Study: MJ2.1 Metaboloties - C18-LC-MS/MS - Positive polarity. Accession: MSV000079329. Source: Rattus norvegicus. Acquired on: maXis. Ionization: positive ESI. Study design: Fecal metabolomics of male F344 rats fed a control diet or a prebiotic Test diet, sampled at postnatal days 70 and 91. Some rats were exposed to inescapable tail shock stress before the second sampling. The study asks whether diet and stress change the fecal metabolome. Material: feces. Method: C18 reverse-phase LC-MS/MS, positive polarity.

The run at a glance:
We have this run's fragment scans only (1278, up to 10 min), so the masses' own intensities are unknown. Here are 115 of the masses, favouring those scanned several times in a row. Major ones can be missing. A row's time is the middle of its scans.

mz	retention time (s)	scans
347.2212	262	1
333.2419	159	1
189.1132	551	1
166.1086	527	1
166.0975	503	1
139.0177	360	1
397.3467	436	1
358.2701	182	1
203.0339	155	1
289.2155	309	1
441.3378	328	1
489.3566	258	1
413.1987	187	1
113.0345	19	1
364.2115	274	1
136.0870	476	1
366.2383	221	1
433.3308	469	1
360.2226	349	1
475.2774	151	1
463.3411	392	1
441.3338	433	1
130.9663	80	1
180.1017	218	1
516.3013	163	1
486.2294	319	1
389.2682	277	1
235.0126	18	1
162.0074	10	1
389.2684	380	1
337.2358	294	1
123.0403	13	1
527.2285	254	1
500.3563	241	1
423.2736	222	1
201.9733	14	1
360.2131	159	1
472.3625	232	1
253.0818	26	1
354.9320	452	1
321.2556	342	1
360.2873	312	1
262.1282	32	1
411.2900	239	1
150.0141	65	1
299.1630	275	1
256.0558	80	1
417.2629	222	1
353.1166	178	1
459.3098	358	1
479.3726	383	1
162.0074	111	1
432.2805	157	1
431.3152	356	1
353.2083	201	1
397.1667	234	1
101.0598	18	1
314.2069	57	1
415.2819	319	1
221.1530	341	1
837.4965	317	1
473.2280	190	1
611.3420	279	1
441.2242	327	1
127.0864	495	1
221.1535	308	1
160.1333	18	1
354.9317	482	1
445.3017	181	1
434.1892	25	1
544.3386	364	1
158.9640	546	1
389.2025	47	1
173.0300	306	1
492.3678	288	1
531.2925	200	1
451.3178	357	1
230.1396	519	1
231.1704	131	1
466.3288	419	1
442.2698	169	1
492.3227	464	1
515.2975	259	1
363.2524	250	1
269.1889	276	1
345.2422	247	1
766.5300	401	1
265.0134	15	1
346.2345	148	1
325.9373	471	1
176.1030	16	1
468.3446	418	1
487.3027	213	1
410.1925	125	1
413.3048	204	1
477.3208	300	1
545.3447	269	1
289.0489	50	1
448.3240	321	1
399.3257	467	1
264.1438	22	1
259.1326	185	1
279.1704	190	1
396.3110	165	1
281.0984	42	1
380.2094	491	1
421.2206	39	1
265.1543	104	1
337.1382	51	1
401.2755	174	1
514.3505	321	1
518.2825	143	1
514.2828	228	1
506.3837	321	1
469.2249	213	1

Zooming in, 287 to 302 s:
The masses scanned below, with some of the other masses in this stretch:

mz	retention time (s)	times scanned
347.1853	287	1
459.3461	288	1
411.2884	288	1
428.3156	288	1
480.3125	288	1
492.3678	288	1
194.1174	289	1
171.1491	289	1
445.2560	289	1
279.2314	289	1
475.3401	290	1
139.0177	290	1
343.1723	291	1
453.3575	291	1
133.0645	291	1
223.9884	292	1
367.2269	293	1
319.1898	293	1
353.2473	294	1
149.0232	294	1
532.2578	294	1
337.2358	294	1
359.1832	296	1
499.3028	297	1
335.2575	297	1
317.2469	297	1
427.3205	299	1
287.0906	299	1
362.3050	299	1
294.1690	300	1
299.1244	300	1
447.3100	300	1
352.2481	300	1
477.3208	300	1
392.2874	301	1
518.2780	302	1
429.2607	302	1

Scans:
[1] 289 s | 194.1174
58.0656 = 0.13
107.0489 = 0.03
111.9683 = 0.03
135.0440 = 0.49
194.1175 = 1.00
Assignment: Tentatively (4-carboxyphenyl)methyl-trimethylazanium, C[N+](C)(C)Cc1ccc(C(=O)O)cc1 (C11H16NO2, [M]+).
Ranked candidates for C11H16NO2 [M]+:
  0.58 (4-carboxyphenyl)methyl-trimethylazanium, C[N+](C)(C)Cc1ccc(C(=O)O)cc1
  0.06 (3-carboxyphenyl)methyl-trimethylazanium, C[N+](C)(C)Cc1cccc(C(=O)O)c1
  0.36 something else
Peak assignments:
  58.0656 = C3H8N+ loss of C8H8O2
  107.0489 = C7H7O+ loss of C4H9NO
  135.0440 = C8H7O2+ loss of C3H9N
  194.1175 = precursor

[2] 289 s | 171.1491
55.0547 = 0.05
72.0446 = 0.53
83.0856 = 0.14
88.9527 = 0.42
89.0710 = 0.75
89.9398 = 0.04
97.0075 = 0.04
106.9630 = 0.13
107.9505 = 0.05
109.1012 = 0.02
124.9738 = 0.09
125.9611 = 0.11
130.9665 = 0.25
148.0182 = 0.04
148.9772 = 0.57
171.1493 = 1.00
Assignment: The ion is C9H19N2O+.

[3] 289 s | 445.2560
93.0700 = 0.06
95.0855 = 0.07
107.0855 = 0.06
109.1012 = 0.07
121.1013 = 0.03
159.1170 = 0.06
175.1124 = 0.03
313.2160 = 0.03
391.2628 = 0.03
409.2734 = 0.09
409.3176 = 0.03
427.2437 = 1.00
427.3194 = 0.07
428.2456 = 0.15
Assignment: Likely formula C24H38O6 ([M+Na]+, ion C24H38NaO6+).

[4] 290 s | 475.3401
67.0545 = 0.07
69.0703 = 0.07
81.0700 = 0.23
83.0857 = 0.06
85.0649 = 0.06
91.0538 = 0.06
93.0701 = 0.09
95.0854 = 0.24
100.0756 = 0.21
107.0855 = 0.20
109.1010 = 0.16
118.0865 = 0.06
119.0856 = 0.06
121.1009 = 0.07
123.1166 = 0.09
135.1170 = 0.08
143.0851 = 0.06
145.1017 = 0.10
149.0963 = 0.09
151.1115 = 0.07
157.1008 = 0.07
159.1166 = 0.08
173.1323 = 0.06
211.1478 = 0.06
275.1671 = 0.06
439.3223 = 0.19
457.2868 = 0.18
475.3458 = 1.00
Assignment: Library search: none. No confident formula. Small ions: 173.1323 C13H17+, 159.1166 C12H15+, 157.1008 C12H13+, 151.1115 C10H15O+, 149.0963 C10H13O+, 145.1017 C11H13+, 143.0851 C11H11+, 135.1170 C10H15+, 123.1166 C9H15+, 121.1009 C9H13+, 119.0856 C9H11+, 118.0865 C5H12NO2+, 109.1010 C8H13+, 107.0855 C8H11+, 100.0756 C5H10NO+, 95.0854 C7H11+, 93.0701 C7H9+, 91.0538 C7H7+, 85.0649 C5H9O+, 83.0857 C6H11+, 81.0700 C6H9+, 69.0703 C5H9+, 67.0545 C5H7+. Possible markers: 91.0538 (benzyl or tropylium).

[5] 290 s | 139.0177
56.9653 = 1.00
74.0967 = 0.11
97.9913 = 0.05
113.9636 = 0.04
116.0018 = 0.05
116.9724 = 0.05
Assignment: Reads as inorganic or metal-containing ion.

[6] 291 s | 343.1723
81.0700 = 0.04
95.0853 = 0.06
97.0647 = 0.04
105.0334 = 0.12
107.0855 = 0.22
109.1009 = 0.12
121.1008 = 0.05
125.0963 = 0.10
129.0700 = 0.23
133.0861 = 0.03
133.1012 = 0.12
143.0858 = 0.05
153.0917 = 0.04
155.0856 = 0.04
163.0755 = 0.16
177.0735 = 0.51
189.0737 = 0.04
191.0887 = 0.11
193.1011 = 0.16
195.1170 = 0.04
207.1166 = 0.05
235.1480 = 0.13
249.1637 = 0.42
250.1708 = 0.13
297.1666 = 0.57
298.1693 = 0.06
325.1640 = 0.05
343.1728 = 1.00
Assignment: Best ion formula, uncertain: C21H27O2S+.
Peak assignments:
  81.0700 = C6H9+
  95.0853 = C7H11+
  97.0647 = C6H9O+
  105.0334 = C7H5O+
  107.0855 = C8H11+
  109.1009 = C8H13+
  121.1008 = C9H13+
  125.0963 = C8H13O+
  129.0700 = C10H9+
  133.1012 = C10H13+
  143.0858 = C11H11+
  153.0917 = C9H13O2+ loss of C12H14S
  155.0856 = C12H11+ loss of C9H16O2S
  163.0755 = C10H11O2+ loss of C11H16S
  177.0735 = C11H13S+ loss of C10H14O2
  189.0737 = C12H13S+ loss of C9H14O2
  191.0887 = C12H15S+ loss of C9H12O2
  193.1011 = C15H13+ loss of C6H14O2S
  195.1170 = C15H15+ loss of C6H12O2S
  207.1166 = C16H15+ loss of C5H12O2S
  235.1480 = C18H19+ loss of C3H8O2S
  249.1637 = C19H21+ loss of C2H6O2S
  250.1708 = C19H22+•
  297.1666 = C20H25S+ loss of CH2O2
  343.1728 = precursor

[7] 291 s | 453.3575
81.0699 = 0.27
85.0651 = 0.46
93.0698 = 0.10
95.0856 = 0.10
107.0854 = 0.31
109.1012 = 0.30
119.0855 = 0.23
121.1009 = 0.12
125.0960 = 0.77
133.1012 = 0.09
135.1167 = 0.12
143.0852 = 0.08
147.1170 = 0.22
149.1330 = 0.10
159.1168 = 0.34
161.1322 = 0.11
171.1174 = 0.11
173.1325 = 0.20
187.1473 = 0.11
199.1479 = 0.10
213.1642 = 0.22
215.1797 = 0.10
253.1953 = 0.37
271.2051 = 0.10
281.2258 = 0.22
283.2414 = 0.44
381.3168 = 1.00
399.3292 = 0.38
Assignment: The ion is C27H49O5+. Likely class: Steroids and steroid derivatives.
Peak assignments:
  81.0699 = C6H9+
  85.0651 = C5H9O+
  93.0698 = C7H9+
  95.0856 = C7H11+
  107.0854 = C8H11+
  109.1012 = C8H13+
  119.0855 = C9H11+
  121.1009 = C9H13+
  125.0960 = C8H13O+
  133.1012 = C10H13+
  135.1167 = C10H15+
  143.0852 = C11H11+
  147.1170 = C11H15+
  149.1330 = C11H17+
  159.1168 = C12H15+
  161.1322 = C12H17+
  171.1174 = C13H15+
  173.1325 = C13H17+
  187.1473 = C14H19+
  199.1479 = C15H19+
  213.1642 = C16H21+
  215.1797 = C16H23+

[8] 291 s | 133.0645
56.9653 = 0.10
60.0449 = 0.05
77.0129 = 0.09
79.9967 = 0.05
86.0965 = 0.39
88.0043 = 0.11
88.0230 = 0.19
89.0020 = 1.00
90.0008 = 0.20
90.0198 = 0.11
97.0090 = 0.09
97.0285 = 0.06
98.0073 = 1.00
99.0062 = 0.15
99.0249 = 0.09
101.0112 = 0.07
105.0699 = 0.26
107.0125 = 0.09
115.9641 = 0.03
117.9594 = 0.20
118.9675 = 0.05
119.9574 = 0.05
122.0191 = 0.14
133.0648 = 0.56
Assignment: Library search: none. No confident formula. Neutral losses: CO to 105.0699. Small ions: 105.0699 C8H9+, 86.0965 C5H12N+. Possible markers: 86.0965 (leucine or isoleucine immonium).

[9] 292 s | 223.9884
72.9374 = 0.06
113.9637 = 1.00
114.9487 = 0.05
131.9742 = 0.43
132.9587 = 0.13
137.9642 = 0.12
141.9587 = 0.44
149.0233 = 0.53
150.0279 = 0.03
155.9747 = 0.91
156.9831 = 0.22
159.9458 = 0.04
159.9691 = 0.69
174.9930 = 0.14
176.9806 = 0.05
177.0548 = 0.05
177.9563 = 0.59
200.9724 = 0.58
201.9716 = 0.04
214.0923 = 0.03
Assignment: Reads as inorganic or metal-containing ion.

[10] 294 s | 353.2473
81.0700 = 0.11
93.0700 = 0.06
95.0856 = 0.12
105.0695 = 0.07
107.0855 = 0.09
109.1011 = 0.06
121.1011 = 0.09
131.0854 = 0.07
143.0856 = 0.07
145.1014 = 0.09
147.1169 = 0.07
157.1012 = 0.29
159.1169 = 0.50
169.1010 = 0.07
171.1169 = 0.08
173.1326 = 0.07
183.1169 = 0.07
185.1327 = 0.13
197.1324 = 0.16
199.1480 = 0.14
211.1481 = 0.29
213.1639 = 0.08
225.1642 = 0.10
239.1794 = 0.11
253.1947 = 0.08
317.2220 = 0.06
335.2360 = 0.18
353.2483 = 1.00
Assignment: The ion is C24H33O2+. Likely class: Steroids and steroid derivatives.
Peak assignments:
  81.0700 = C6H9+
  93.0700 = C7H9+
  95.0856 = C7H11+
  105.0695 = C8H9+
  107.0855 = C8H11+
  109.1011 = C8H13+
  121.1011 = C9H13+
  131.0854 = C10H11+
  143.0856 = C11H11+
  145.1014 = C11H13+
  147.1169 = C11H15+
  157.1012 = C12H13+ loss of C12H20O2
  159.1169 = C12H15+ loss of C12H18O2
  169.1010 = C13H13+ loss of C11H20O2
  171.1169 = C13H15+ loss of C11H18O2
  173.1326 = C13H17+ loss of C11H16O2
  183.1169 = C14H15+ loss of C10H18O2
  185.1327 = C14H17+ loss of C10H16O2
  197.1324 = C15H17+ loss of C9H16O2
  199.1480 = C15H19+ loss of C9H14O2
  211.1481 = C16H19+ loss of C8H14O2
  213.1639 = C16H21+ loss of C8H12O2
  225.1642 = C17H21+ loss of C7H12O2
  239.1794 = C18H23+ loss of C6H10O2
  253.1947 = C19H25+ loss of C5H8O2
  335.2360 = C24H31O+ loss of H2O
  353.2483 = precursor

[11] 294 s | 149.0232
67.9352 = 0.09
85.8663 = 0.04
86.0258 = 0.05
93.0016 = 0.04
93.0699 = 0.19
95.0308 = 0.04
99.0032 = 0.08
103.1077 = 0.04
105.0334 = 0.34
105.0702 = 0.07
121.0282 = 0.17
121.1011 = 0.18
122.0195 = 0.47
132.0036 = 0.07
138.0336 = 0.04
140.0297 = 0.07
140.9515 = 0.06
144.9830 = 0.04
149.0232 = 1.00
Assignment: The ion is C8H5O3+. A better scan would help confirm this.

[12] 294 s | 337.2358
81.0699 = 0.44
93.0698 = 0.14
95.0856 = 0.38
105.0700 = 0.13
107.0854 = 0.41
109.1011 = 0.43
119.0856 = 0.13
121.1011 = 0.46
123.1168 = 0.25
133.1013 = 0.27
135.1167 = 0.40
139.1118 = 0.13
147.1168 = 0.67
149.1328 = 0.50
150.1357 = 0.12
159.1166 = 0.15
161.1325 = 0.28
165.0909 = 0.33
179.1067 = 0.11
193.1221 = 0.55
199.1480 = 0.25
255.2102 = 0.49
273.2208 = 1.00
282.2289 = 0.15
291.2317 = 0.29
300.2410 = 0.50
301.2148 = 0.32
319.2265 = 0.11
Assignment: Likely formula C20H32O4 ([M+H]+, ion C20H33O4+).
Peak assignments:
  81.0699 = C6H9+
  93.0698 = C7H9+
  95.0856 = C7H11+
  105.0700 = C8H9+
  107.0854 = C8H11+
  109.1011 = C8H13+
  119.0856 = C9H11+
  121.1011 = C9H13+
  123.1168 = C9H15+
  133.1013 = C10H13+
  135.1167 = C10H15+
  139.1118 = C9H15O+ loss of C11H18O3
  147.1168 = C11H15+ loss of C9H18O4
  149.1328 = C11H17+ loss of C9H16O4
  159.1166 = C12H15+ loss of C8H18O4
  161.1325 = C12H17+ loss of C8H16O4
  165.0909 = C10H13O2+ loss of C10H20O2
  179.1067 = C11H15O2+ loss of C9H18O2
  193.1221 = C12H17O2+ loss of C8H16O2
  255.2102 = C19H27+
  273.2208 = C19H29O+ loss of CH2O2 + H2O
  291.2317 = C19H31O2+ loss of CH2O2
  319.2265 = C20H31O3+ loss of H2O

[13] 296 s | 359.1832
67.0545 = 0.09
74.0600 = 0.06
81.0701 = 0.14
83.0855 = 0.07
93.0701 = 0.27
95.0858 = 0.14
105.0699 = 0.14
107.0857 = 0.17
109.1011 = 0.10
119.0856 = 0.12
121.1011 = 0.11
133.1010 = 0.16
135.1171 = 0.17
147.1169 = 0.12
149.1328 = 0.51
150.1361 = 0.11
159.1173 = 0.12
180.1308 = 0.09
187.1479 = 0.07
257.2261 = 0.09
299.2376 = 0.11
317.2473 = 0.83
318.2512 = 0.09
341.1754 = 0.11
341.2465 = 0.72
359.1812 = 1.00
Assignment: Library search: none. No confident formula. Small ions: 159.1173 C12H15+, 149.1328 C11H17+, 147.1169 C11H15+, 135.1171 C10H15+, 133.1010 C10H13+, 121.1011 C9H13+, 119.0856 C9H11+, 109.1011 C8H13+, 107.0857 C8H11+, 105.0699 C8H9+, 95.0858 C7H11+, 93.0701 C7H9+, 83.0855 C6H11+, 81.0701 C6H9+, 74.0600 C3H8NO+, 67.0545 C5H7+.

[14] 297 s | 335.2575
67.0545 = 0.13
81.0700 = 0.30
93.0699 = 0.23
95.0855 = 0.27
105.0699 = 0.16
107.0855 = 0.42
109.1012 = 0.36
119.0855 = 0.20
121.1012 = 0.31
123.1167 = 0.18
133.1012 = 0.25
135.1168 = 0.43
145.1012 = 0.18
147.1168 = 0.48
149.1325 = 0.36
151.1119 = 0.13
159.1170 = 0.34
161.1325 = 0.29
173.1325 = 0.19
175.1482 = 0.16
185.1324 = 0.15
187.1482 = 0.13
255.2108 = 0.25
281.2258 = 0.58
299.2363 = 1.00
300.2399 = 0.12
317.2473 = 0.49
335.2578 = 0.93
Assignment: Formula C21H34O3, ion [M+H]+. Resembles 11-Keto-pregnanediol (CC(O)C1CCC2C3CCC4CC(O)CCC4(C)C3C(=O)CC12C) but not peak for peak; possibly an isomer. Class: Steroids and steroid derivatives.
Peak assignments:
  95.0855 = C7H11+
  105.0699 = C8H9+
  107.0855 = C8H11+
  109.1012 = C8H13+
  119.0855 = C9H11+
  121.1012 = C9H13+
  123.1167 = C9H15+
  133.1012 = C10H13+
  135.1168 = C10H15+
  145.1012 = C11H13+ loss of C10H22O3
  147.1168 = C11H15+ loss of C10H20O3
  149.1325 = C11H17+ loss of C10H18O3
  159.1170 = C12H15+ loss of C9H20O3
  161.1325 = C12H17+ loss of C9H18O3
  173.1325 = C13H17+ loss of C8H18O3
  175.1482 = C13H19+ loss of C8H16O3
  187.1482 = C14H19+ loss of C7H16O3
  255.2108 = C19H27+
  281.2258 = C21H29+ loss of 3 H2O
  299.2363 = C21H31O+ loss of 2 H2O
  317.2473 = C21H33O2+ loss of H2O
  335.2578 = precursor

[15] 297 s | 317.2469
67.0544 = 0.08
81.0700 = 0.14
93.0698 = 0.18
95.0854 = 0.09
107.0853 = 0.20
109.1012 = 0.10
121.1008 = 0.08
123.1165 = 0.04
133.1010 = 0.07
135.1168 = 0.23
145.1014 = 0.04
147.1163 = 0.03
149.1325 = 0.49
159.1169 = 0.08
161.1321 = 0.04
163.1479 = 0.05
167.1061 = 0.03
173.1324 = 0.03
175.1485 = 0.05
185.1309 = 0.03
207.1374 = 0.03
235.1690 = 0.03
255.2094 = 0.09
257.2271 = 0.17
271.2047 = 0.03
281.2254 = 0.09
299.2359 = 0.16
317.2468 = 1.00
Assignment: Elutes with scan 14, and the two masses fit one molecule, C21H34O3, as [M+H]+ there and [M+H-H2O]+ here. So this ion is probably C21H33O2+.
Peak assignments:
  67.0544 = C5H7+
  81.0700 = C6H9+
  93.0698 = C7H9+
  95.0854 = C7H11+
  107.0853 = C8H11+
  109.1012 = C8H13+
  121.1008 = C9H13+ loss of C12H20O2
  123.1165 = C9H15+ loss of C12H18O2
  133.1010 = C10H13+ loss of C11H20O2
  135.1168 = C10H15+ loss of C11H18O2
  145.1014 = C11H13+ loss of C10H20O2
  147.1163 = C11H15+ loss of C10H18O2
  149.1325 = C11H17+ loss of C10H16O2
  159.1169 = C12H15+ loss of C9H18O2
  161.1321 = C12H17+ loss of C9H16O2
  163.1479 = C12H19+ loss of C9H14O2
  167.1061 = C10H15O2+ loss of C11H18
  173.1324 = C13H17+ loss of C8H16O2
  175.1485 = C13H19+ loss of C8H14O2
  207.1374 = C13H19O2+ loss of C8H14
  235.1690 = C15H23O2+ loss of C6H10
  257.2271 = C19H29+ loss of C2H4O2
  271.2047 = C19H27O+ loss of C2H6O
  281.2254 = C21H29+ loss of 2 H2O
  299.2359 = C21H31O+ loss of H2O
  317.2468 = precursor

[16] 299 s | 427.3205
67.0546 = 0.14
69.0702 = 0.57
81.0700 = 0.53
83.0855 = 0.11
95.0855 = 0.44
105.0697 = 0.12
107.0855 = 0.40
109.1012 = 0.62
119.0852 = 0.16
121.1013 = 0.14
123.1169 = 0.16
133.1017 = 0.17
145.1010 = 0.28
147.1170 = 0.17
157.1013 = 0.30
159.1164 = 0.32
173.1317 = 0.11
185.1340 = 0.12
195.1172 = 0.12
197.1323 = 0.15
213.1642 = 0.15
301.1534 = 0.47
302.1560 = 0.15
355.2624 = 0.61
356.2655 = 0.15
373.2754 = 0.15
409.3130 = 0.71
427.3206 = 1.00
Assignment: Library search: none. No confident formula. Small ions: 159.1164 C12H15+, 157.1013 C12H13+, 147.1170 C11H15+, 145.1010 C11H13+, 133.1017 C10H13+, 123.1169 C9H15+, 121.1013 C9H13+, 119.0852 C9H11+, 109.1012 C8H13+, 107.0855 C8H11+, 105.0697 C8H9+, 95.0855 C7H11+, 83.0855 C6H11+, 81.0700 C6H9+, 69.0702 C5H9+, 67.0546 C5H7+.

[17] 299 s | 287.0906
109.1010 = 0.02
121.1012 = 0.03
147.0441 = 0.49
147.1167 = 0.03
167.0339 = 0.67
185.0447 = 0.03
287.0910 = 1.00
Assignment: [M+H]+ of C16H14O5, probably Sakuranetin, COc1cc(O)c2c(c1)OC(c1ccc(O)cc1)CC2=O. Likely class: Flavonoids.
Ranked candidates for C16H14O5 [M+H]+:
  0.72 Sakuranetin, COc1cc(O)c2c(c1)OC(c1ccc(O)cc1)CC2=O
  0.28 something else
Peak assignments:
  147.0441 = C9H7O2+ loss of C7H8O3
  167.0339 = C8H7O4+ loss of C8H8O
  185.0447 = C8H9O5+ loss of C8H6
  287.0910 = precursor

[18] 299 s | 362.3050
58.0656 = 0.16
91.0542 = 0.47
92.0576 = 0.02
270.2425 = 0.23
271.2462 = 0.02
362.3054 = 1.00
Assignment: [M]+ of C23H40NO2; probably C[N+](C)(CCCCCCCCCCCCCC(=O)O)Cc1ccccc1 or a near isomer. Likely class: Benzene and substituted derivatives.
Peak assignments:
  58.0656 = C3H8N+
  91.0542 = C7H7+
  270.2425 = C16H32NO2+ loss of C7H8
  362.3054 = precursor

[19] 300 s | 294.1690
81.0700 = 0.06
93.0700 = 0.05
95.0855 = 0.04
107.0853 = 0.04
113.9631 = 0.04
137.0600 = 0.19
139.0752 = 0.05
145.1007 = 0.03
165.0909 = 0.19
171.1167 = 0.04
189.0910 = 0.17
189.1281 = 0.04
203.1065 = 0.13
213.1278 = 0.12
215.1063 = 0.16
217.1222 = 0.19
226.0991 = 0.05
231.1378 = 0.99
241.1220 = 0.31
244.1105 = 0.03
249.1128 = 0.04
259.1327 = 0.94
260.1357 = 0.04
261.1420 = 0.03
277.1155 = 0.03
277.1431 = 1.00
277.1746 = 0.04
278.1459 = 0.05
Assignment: Likely formula C16H20O4 ([M+NH4]+, ion C16H24NO4+).
Ranked candidates for C16H20O4 [M+NH4]+:
  0.24 CC1=C(C)C(=O)C(CCC2(C)CCC(=O)O2)=C(C)C1=O
  0.16 CC(=CCC1=C(C)C(=O)C(C)=C(C)C1=O)CCC(=O)O
  0.60 something else
Peak assignments:
  81.0700 = C6H9+
  93.0700 = C7H9+
  137.0600 = C8H9O2+ loss of C8H15NO2
  139.0752 = C8H11O2+ loss of C8H13NO2
  165.0909 = C10H13O2+ loss of C6H11NO2
  189.0910 = C12H13O2+ loss of C4H11NO2
  203.1065 = C13H15O2+ loss of C3H9NO2
  213.1278 = C15H17O+
  215.1063 = C14H15O2+
  217.1222 = C14H17O2+ loss of C2H7NO2
  231.1378 = C15H19O2+ loss of CH5NO2
  241.1220 = C16H17O2+ loss of 2 H2O + NH3
  249.1128 = C14H17O4+ loss of C2H7N
  259.1327 = C16H19O3+ loss of H2O + NH3
  277.1431 = C16H21O4+ loss of NH3

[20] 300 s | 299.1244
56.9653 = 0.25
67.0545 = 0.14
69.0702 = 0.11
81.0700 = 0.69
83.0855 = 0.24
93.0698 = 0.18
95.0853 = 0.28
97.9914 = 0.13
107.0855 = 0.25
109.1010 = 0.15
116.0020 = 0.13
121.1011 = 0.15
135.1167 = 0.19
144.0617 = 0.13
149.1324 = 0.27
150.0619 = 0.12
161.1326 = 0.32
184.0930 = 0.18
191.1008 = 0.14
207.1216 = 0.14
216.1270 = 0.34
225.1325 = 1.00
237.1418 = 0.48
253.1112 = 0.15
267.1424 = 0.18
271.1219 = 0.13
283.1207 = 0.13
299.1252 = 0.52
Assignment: Appears at about the same time as scan 19, and the two masses fit one molecule, C16H20O4, as [M+NH4]+ there and [M+Na]+ here. The ion is then C16H20NaO4+.

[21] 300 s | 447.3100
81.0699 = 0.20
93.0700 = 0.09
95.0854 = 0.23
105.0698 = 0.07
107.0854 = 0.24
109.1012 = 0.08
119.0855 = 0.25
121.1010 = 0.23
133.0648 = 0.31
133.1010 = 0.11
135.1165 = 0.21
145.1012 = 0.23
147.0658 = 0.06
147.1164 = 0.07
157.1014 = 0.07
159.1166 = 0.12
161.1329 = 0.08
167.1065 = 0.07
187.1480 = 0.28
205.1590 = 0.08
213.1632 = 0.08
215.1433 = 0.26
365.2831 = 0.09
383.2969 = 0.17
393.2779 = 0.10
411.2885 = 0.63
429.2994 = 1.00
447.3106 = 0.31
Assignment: The ion is C27H43O5+.
Peak assignments:
  81.0699 = C6H9+
  93.0700 = C7H9+
  95.0854 = C7H11+
  105.0698 = C8H9+
  107.0854 = C8H11+
  109.1012 = C8H13+
  119.0855 = C9H11+
  121.1010 = C9H13+
  133.0648 = C9H9O+
  133.1010 = C10H13+
  135.1165 = C10H15+
  145.1012 = C11H13+
  147.0658 = C6H11O4+
  147.1164 = C11H15+
  157.1014 = C12H13+
  159.1166 = C12H15+
  161.1329 = C12H17+
  167.1065 = C10H15O2+
  187.1480 = C14H19+
  205.1590 = C14H21O+
  213.1632 = C16H21+
  215.1433 = C15H19O+
  365.2831 = C26H37O+
  393.2779 = C27H37O2+ loss of 3 H2O
  411.2885 = C27H39O3+ loss of 2 H2O
  429.2994 = C27H41O4+ loss of H2O
  447.3106 = precursor

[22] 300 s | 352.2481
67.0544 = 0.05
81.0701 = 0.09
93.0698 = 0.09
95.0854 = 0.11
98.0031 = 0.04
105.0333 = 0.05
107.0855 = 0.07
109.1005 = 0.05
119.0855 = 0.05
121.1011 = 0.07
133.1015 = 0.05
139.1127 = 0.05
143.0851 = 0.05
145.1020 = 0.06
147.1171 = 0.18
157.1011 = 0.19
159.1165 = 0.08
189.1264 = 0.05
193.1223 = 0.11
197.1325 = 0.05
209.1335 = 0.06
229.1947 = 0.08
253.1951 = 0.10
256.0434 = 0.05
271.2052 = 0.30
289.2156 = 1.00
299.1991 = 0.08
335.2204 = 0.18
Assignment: Likely formula C20H30O4 ([M+NH4]+, ion C20H34NO4+).
Peak assignments:
  67.0544 = C5H7+
  81.0701 = C6H9+
  93.0698 = C7H9+
  95.0854 = C7H11+
  105.0333 = C7H5O+
  107.0855 = C8H11+
  109.1005 = C8H13+
  119.0855 = C9H11+
  121.1011 = C9H13+
  133.1015 = C10H13+
  139.1127 = C9H15O+
  143.0851 = C11H11+
  145.1020 = C11H13+
  147.1171 = C11H15+
  157.1011 = C12H13+
  159.1165 = C12H15+ loss of C8H19NO4
  189.1264 = C13H17O+ loss of C7H17NO3
  193.1223 = C12H17O2+ loss of C8H17NO2
  229.1947 = C17H25+ loss of C3H9NO4
  253.1951 = C19H25+
  271.2052 = C19H27O+
  289.2156 = C19H29O2+ loss of CH5NO2
  335.2204 = C20H31O4+ loss of NH3

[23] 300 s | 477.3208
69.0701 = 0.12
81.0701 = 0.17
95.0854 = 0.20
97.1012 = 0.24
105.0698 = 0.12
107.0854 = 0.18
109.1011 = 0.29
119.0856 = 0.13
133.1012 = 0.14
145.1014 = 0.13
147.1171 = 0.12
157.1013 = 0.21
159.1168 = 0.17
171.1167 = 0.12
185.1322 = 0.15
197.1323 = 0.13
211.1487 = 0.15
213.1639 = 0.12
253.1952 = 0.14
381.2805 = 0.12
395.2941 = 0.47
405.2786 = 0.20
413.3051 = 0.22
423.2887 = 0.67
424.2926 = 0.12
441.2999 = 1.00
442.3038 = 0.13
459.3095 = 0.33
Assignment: The ion is C28H45O6+.
Peak assignments:
  69.0701 = C5H9+
  81.0701 = C6H9+
  95.0854 = C7H11+
  97.1012 = C7H13+
  105.0698 = C8H9+
  107.0854 = C8H11+
  109.1011 = C8H13+
  119.0856 = C9H11+
  133.1012 = C10H13+
  145.1014 = C11H13+
  147.1171 = C11H15+
  157.1013 = C12H13+
  159.1168 = C12H15+
  171.1167 = C13H15+
  185.1322 = C14H17+
  197.1323 = C15H17+
  211.1487 = C16H19+
  213.1639 = C16H21+
  253.1952 = C19H25+
  395.2941 = C27H39O2+
  405.2786 = C28H37O2+
  413.3051 = C27H41O3+ loss of CH2O2 + H2O
  423.2887 = C28H39O3+ loss of 3 H2O
  441.2999 = C28H41O4+ loss of 2 H2O
  459.3095 = C28H43O5+ loss of H2O

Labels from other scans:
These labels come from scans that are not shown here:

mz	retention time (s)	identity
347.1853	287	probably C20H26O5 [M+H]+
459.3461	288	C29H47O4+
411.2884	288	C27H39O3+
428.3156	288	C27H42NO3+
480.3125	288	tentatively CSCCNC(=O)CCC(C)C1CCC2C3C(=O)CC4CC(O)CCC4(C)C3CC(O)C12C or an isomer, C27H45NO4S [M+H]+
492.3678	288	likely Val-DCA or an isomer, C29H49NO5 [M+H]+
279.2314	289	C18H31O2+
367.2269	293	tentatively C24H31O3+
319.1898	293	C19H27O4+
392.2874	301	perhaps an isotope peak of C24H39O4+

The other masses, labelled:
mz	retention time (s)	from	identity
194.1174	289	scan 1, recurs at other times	tentatively (4-carboxyphenyl)methyl-trimethylazanium, C11H16NO2 [M]+, usually a lab contaminant (perhaps background, or a peak's tail)
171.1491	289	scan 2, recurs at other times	probably C9H19N2O+ (perhaps background, or a peak's tail)
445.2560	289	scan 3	probably C24H38O6 [M+Na]+
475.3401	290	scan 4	unknown
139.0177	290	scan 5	probably an inorganic or metal-containing ion
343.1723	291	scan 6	tentatively C21H27O2S+
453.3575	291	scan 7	C27H49O5+
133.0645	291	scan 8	unknown
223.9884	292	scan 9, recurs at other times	probably an inorganic or metal-containing ion (perhaps background, or a peak's tail)
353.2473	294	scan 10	C24H33O2+
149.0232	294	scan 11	probably C8H5O3+
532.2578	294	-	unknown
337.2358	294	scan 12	probably C20H32O4 [M+H]+
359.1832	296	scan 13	unknown
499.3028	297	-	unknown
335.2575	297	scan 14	tentatively 11-Keto-pregnanediol or an isomer, C21H34O3 [M+H]+
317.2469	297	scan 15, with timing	probably [M+H-H2O]+ of the molecule that gives 335.2575 (tentatively 11-Keto-pregnanediol or an isomer)
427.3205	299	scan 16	unknown
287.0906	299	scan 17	likely Sakuranetin, C16H14O5 [M+H]+
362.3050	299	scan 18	likely C[N+](C)(CCCCCCCCCCCCCC(=O)O)Cc1ccccc1 or an isomer, C23H40NO2 [M]+
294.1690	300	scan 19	probably C16H20O4 [M+NH4]+
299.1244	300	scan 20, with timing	probably [M+Na]+ of the molecule that gives 294.1690 (C16H20O4)
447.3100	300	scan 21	C27H43O5+
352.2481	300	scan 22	probably C20H30O4 [M+NH4]+
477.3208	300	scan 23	C28H45O6+
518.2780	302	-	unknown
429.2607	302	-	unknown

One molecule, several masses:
- At 297 s, 2 masses probably come from one molecule, tentatively 11-Keto-pregnanediol or an isomer (C21H34O3): 335.2575 [M+H]+ and 317.2469 [M+H-H2O]+.
- At 300 s, 2 masses probably come from one molecule, C16H20O4: 294.1690 [M+NH4]+ and 299.1244 [M+Na]+.